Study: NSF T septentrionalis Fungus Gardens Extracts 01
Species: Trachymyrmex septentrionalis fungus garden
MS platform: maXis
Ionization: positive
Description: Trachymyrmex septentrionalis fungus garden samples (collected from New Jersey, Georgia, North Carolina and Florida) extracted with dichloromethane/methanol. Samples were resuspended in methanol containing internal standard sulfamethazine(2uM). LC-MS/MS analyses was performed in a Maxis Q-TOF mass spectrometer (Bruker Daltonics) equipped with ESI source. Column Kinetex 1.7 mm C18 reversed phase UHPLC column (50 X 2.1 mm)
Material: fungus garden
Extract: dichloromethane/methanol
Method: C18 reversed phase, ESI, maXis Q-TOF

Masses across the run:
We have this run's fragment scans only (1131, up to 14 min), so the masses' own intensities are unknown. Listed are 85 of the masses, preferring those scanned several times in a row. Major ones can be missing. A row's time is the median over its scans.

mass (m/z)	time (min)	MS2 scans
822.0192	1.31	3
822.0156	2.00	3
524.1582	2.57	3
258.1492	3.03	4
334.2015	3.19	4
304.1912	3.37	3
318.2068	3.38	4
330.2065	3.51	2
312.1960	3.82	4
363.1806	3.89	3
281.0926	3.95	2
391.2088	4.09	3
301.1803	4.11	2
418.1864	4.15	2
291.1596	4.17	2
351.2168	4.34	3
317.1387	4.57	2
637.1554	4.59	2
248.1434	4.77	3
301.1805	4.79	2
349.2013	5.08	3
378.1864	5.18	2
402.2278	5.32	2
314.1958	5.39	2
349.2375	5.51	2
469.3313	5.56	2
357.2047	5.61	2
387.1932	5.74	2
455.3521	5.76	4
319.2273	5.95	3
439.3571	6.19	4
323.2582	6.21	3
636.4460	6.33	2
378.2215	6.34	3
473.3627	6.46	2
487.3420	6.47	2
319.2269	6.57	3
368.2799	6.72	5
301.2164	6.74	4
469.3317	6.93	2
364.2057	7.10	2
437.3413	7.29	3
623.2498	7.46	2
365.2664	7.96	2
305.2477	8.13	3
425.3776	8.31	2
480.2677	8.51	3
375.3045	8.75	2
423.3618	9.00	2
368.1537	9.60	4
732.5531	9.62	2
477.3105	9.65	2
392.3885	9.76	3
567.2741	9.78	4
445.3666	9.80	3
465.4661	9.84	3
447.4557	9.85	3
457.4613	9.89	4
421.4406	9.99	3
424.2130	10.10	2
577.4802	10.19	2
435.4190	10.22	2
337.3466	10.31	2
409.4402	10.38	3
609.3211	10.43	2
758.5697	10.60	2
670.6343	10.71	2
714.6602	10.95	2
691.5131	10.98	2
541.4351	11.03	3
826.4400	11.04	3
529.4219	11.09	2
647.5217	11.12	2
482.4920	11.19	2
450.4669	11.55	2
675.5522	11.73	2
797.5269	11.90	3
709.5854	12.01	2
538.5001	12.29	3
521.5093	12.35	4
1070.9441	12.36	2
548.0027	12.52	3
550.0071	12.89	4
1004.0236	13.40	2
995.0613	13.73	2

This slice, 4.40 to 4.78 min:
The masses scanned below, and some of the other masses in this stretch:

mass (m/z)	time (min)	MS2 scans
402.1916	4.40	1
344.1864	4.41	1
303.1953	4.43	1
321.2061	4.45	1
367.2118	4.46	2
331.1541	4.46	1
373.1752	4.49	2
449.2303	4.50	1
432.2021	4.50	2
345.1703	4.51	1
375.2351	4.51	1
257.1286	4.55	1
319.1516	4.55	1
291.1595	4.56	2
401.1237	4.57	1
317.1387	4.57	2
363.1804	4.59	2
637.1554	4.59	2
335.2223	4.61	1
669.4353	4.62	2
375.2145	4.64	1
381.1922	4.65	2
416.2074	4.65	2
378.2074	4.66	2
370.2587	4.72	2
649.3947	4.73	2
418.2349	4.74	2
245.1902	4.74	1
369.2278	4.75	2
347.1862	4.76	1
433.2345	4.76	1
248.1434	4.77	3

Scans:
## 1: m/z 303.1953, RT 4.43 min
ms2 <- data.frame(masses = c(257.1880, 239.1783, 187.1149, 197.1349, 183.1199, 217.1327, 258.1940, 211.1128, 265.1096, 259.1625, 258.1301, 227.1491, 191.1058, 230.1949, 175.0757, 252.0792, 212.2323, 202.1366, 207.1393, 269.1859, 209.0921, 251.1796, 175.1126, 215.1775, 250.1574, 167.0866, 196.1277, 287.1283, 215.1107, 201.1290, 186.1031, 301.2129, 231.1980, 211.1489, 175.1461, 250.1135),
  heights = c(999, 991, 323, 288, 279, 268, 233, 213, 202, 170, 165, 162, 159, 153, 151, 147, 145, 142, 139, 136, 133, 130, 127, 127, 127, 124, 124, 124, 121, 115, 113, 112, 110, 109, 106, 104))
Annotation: Tentative composition C19H27O3+. Some main peaks are unassigned, so the spectrum may be mixed.

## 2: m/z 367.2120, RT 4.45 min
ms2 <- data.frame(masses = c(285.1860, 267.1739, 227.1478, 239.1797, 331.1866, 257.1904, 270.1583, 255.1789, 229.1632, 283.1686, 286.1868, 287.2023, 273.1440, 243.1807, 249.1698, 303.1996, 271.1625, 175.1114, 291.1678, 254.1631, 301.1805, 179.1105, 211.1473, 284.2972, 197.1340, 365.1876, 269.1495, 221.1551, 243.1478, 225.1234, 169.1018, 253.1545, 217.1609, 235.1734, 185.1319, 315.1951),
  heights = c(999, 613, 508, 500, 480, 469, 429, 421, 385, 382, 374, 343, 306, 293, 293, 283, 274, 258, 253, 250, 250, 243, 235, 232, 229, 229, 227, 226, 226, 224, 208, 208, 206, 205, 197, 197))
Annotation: C20H31O6+; most likely C20H30O6 as [M+H]+. No structure assigned.

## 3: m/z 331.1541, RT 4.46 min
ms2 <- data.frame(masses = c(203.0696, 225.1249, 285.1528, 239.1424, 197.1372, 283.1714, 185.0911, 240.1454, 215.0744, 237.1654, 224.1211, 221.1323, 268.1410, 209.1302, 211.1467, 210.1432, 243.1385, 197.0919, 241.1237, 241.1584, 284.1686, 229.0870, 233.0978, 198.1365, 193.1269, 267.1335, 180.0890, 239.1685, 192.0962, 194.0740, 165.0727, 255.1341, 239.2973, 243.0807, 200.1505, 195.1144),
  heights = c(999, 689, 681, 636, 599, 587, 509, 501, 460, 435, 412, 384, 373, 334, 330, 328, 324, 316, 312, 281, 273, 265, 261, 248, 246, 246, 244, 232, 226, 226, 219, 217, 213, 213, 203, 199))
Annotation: Ion formula C19H23O5+; adduct and structure open.

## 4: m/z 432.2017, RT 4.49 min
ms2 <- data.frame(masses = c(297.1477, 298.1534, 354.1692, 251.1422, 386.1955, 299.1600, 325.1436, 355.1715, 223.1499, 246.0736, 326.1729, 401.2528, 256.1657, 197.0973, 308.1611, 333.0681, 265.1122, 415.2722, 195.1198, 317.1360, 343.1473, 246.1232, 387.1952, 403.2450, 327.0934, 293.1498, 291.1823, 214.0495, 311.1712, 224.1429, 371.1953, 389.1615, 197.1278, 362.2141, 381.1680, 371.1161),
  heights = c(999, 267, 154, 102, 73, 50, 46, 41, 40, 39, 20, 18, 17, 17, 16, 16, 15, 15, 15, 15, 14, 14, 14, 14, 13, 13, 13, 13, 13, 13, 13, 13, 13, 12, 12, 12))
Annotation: Tentative composition C23H30NO7+. Estimated probability 0.66.
Peak formulas, by exact mass:
251.1422 C18H19O+
297.1477 C19H21O3+
325.1436 C20H21O4+
354.1692 C21H24NO4+ (loss of C2H6O3)
386.1955 C22H28NO5+ (loss of CH2O2)

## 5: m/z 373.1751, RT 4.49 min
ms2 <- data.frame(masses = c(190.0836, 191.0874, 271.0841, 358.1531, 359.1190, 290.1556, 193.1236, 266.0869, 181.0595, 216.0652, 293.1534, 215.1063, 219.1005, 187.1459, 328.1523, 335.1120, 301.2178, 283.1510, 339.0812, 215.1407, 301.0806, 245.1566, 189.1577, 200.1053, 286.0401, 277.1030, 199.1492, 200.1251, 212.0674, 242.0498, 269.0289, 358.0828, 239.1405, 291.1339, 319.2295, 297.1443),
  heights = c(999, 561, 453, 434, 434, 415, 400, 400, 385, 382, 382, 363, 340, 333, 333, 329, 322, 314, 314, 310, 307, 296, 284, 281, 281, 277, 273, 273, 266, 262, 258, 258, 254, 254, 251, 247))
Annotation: Tentative composition C20H25N2O5+.

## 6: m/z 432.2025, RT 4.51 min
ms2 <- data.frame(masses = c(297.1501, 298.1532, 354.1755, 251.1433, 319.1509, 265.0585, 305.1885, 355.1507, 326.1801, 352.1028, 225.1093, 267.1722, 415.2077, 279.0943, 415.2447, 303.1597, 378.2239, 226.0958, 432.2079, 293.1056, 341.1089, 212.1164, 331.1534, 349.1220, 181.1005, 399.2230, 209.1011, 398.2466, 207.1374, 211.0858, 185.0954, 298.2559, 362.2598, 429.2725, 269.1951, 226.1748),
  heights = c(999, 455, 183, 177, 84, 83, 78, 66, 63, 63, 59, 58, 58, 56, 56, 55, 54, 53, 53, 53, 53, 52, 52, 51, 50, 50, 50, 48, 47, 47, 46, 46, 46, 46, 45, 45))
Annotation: Tentative composition C23H30NO7+. This scan alone may not settle the call. Estimated probability 0.79.
Peak formulas, by exact mass:
181.1005 C14H13+
185.0954 C13H13O+
207.1374 C13H19O2+
209.1011 C8H17O6+
251.1433 C18H19O+
297.1501 C22H19N+•
303.1597 C18H23O4+
305.1885 C22H25O+
331.1534 C19H23O5+

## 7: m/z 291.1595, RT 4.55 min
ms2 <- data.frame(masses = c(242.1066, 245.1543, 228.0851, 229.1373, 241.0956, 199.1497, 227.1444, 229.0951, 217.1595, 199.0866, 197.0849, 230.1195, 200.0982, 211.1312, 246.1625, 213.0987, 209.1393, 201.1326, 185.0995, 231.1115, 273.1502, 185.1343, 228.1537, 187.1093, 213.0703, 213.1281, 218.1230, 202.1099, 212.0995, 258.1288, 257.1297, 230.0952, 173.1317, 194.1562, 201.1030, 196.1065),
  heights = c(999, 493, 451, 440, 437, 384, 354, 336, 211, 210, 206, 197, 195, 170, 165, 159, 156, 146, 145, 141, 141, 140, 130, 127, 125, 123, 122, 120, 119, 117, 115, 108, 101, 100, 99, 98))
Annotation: Tentative composition C17H23O4+. Some main peaks are unassigned, so the spectrum may be mixed.

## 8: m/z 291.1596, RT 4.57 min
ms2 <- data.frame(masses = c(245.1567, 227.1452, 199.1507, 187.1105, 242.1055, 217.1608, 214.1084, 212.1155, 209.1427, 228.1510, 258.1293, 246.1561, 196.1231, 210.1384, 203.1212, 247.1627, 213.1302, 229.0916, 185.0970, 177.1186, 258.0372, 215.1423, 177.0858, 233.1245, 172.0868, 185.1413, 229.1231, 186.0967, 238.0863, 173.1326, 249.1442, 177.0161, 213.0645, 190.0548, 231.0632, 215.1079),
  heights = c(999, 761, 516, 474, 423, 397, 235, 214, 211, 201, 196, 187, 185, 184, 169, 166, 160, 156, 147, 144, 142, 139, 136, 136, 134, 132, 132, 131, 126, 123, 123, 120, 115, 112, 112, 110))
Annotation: Tentative composition C17H23O4+. Some main peaks are unassigned, so the spectrum may be mixed.

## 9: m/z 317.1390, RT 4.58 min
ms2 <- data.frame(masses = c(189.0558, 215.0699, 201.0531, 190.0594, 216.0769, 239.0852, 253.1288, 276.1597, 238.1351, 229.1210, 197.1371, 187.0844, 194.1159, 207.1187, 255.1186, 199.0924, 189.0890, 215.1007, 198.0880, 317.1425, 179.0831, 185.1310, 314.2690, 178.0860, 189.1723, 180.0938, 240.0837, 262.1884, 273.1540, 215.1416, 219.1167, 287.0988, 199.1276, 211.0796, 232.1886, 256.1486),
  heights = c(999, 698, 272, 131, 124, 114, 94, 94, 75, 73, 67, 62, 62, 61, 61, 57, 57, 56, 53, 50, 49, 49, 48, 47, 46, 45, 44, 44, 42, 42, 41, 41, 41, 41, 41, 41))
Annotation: Tentative composition C18H21O5+. This scan alone may not settle the call.

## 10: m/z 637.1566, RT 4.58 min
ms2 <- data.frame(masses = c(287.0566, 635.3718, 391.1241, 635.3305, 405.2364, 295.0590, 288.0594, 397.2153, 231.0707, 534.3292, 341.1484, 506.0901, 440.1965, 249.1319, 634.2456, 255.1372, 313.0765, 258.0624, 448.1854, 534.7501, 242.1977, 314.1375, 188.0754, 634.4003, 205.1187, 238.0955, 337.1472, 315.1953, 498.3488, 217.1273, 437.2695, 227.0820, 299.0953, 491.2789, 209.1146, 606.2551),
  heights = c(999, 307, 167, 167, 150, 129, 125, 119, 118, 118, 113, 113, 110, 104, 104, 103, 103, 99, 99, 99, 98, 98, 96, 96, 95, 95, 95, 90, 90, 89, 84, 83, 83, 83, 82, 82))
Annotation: Tentative composition C32H29O14+. This scan alone may not settle the call.

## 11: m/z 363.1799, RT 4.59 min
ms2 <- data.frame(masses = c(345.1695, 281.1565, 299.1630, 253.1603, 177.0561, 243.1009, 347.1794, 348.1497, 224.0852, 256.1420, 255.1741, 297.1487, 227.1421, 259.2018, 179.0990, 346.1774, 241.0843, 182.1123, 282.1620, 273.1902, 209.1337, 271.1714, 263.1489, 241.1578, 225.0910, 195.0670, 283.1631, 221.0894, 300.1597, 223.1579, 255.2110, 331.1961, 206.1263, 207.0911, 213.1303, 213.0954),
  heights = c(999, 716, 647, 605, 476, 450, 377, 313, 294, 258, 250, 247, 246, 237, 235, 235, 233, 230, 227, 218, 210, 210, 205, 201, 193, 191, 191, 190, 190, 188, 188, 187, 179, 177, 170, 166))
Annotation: C20H27O6+; most likely C20H26O6 as [M+H]+. No structure assigned.

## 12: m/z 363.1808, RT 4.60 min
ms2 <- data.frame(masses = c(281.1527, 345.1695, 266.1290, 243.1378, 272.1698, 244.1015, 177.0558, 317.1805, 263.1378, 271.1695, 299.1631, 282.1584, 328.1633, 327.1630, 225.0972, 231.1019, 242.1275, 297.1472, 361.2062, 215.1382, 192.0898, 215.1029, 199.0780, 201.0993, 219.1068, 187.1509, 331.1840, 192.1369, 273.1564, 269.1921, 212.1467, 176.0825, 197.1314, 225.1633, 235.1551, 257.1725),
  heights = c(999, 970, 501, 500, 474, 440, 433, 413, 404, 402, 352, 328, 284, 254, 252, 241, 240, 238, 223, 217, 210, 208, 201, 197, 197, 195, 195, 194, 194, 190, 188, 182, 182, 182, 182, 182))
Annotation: C20H27O6+; most likely C20H26O6 as [M+H]+. No structure assigned.

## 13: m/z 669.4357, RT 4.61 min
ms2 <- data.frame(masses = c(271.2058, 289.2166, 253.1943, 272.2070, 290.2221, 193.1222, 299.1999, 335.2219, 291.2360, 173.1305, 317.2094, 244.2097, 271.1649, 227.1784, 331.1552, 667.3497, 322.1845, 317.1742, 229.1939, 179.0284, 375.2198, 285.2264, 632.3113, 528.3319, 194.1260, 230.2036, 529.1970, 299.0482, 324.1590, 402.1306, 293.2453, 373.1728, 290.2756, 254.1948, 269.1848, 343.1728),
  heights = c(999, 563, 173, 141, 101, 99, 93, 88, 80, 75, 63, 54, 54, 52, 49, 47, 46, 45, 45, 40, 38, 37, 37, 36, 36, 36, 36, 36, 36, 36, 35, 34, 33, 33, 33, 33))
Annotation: Tentative composition C40H61O8+. Estimated probability 0.81.
Peak formulas, by exact mass:
193.1222 C12H17O2+
227.1784 C17H23+
229.1939 C17H25+
253.1943 C19H25+
271.2058 C19H27O+
289.2166 C19H29O2+
299.1999 C20H27O2+
317.1742 C19H25O4+
317.2094 C20H29O3+
331.1552 C19H23O5+
335.2219 C20H31O4+

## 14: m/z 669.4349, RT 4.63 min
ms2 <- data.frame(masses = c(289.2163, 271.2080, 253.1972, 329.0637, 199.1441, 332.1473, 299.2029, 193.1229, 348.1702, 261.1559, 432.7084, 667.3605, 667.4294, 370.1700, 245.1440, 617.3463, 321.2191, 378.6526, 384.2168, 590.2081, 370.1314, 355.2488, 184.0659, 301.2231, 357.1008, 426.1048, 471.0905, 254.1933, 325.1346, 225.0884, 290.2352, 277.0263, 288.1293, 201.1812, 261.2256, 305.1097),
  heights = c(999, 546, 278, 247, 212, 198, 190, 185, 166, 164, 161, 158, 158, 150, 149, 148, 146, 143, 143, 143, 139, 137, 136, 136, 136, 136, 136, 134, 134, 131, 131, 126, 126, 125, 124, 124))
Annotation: Tentative composition C40H61O8+. This scan alone may not settle the call.

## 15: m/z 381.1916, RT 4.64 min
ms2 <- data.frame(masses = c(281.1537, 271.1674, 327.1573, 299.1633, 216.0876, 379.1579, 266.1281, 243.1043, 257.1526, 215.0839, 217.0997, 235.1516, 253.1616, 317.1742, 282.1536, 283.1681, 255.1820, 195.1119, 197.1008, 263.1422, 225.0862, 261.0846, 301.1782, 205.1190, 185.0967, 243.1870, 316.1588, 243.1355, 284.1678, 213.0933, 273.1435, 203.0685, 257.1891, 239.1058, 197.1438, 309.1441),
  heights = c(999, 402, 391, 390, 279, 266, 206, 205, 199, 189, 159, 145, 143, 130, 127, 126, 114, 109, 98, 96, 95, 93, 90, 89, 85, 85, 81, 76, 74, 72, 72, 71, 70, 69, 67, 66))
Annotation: Ion formula C20H29O7+; adduct and structure open. This scan alone may not settle the call.

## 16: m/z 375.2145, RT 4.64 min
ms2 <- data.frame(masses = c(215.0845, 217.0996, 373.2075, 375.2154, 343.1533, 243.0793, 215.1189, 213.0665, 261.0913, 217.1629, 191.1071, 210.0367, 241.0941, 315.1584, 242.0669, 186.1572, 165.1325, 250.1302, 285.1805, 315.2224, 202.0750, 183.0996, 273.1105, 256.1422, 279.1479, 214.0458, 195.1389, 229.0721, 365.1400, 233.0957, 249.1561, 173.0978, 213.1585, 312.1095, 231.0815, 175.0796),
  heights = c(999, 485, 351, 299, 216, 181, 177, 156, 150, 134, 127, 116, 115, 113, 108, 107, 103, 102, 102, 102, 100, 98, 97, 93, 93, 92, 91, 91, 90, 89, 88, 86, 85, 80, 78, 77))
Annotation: Tentative composition C20H32NaO5+. This scan alone may not settle the call. Some main peaks are unassigned, so the spectrum may be mixed.

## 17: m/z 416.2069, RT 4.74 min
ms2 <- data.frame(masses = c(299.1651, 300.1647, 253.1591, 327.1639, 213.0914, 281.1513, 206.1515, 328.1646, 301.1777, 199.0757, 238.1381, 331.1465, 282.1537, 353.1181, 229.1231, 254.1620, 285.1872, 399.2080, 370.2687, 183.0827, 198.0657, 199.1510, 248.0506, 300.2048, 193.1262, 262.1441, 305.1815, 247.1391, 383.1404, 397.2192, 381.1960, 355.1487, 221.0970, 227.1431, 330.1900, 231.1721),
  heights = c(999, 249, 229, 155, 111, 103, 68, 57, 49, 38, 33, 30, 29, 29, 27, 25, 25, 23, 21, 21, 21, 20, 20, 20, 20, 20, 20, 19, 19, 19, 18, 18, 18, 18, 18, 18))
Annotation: Tentative composition C23H30NO6+. Estimated probability 0.69.
Peak formulas, by exact mass:
213.0914 C14H13O2+
253.1591 C18H21O+
299.1651 C19H23O3+

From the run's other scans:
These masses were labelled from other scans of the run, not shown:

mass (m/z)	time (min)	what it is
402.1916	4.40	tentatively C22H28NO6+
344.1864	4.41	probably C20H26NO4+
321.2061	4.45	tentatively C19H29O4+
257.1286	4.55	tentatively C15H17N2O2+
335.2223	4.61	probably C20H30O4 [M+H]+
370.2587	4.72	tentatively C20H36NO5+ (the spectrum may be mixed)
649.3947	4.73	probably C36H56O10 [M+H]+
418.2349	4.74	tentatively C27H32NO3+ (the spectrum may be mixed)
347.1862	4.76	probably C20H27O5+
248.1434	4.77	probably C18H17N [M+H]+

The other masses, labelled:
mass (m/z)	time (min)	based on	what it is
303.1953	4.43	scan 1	tentatively C19H27O3+ (the spectrum may be mixed)
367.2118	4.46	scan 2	probably C20H30O6 [M+H]+
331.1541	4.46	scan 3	probably C19H23O5+
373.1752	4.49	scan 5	tentatively C20H25N2O5+
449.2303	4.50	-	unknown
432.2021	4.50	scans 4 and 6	tentatively C23H30NO7+
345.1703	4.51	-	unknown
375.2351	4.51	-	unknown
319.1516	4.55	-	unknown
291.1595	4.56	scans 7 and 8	tentatively C17H23O4+ (the spectrum may be mixed)
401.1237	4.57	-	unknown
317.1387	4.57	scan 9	tentatively C18H21O5+
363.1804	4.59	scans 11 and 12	probably C20H26O6 [M+H]+
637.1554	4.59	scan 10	tentatively C32H29O14+
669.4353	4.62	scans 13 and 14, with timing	probably [2M+H]+ of the molecule that gives 335.2223 (C20H30O4)
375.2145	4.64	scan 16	tentatively C20H32NaO5+ (the spectrum may be mixed)
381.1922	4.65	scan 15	probably C20H29O7+
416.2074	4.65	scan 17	tentatively C23H30NO6+
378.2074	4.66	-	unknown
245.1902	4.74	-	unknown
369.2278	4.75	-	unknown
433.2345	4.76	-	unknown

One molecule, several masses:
- At 4.61 min, 2 masses probably come from one molecule, C20H30O4: 335.2223 [M+H]+ and 669.4353 [2M+H]+.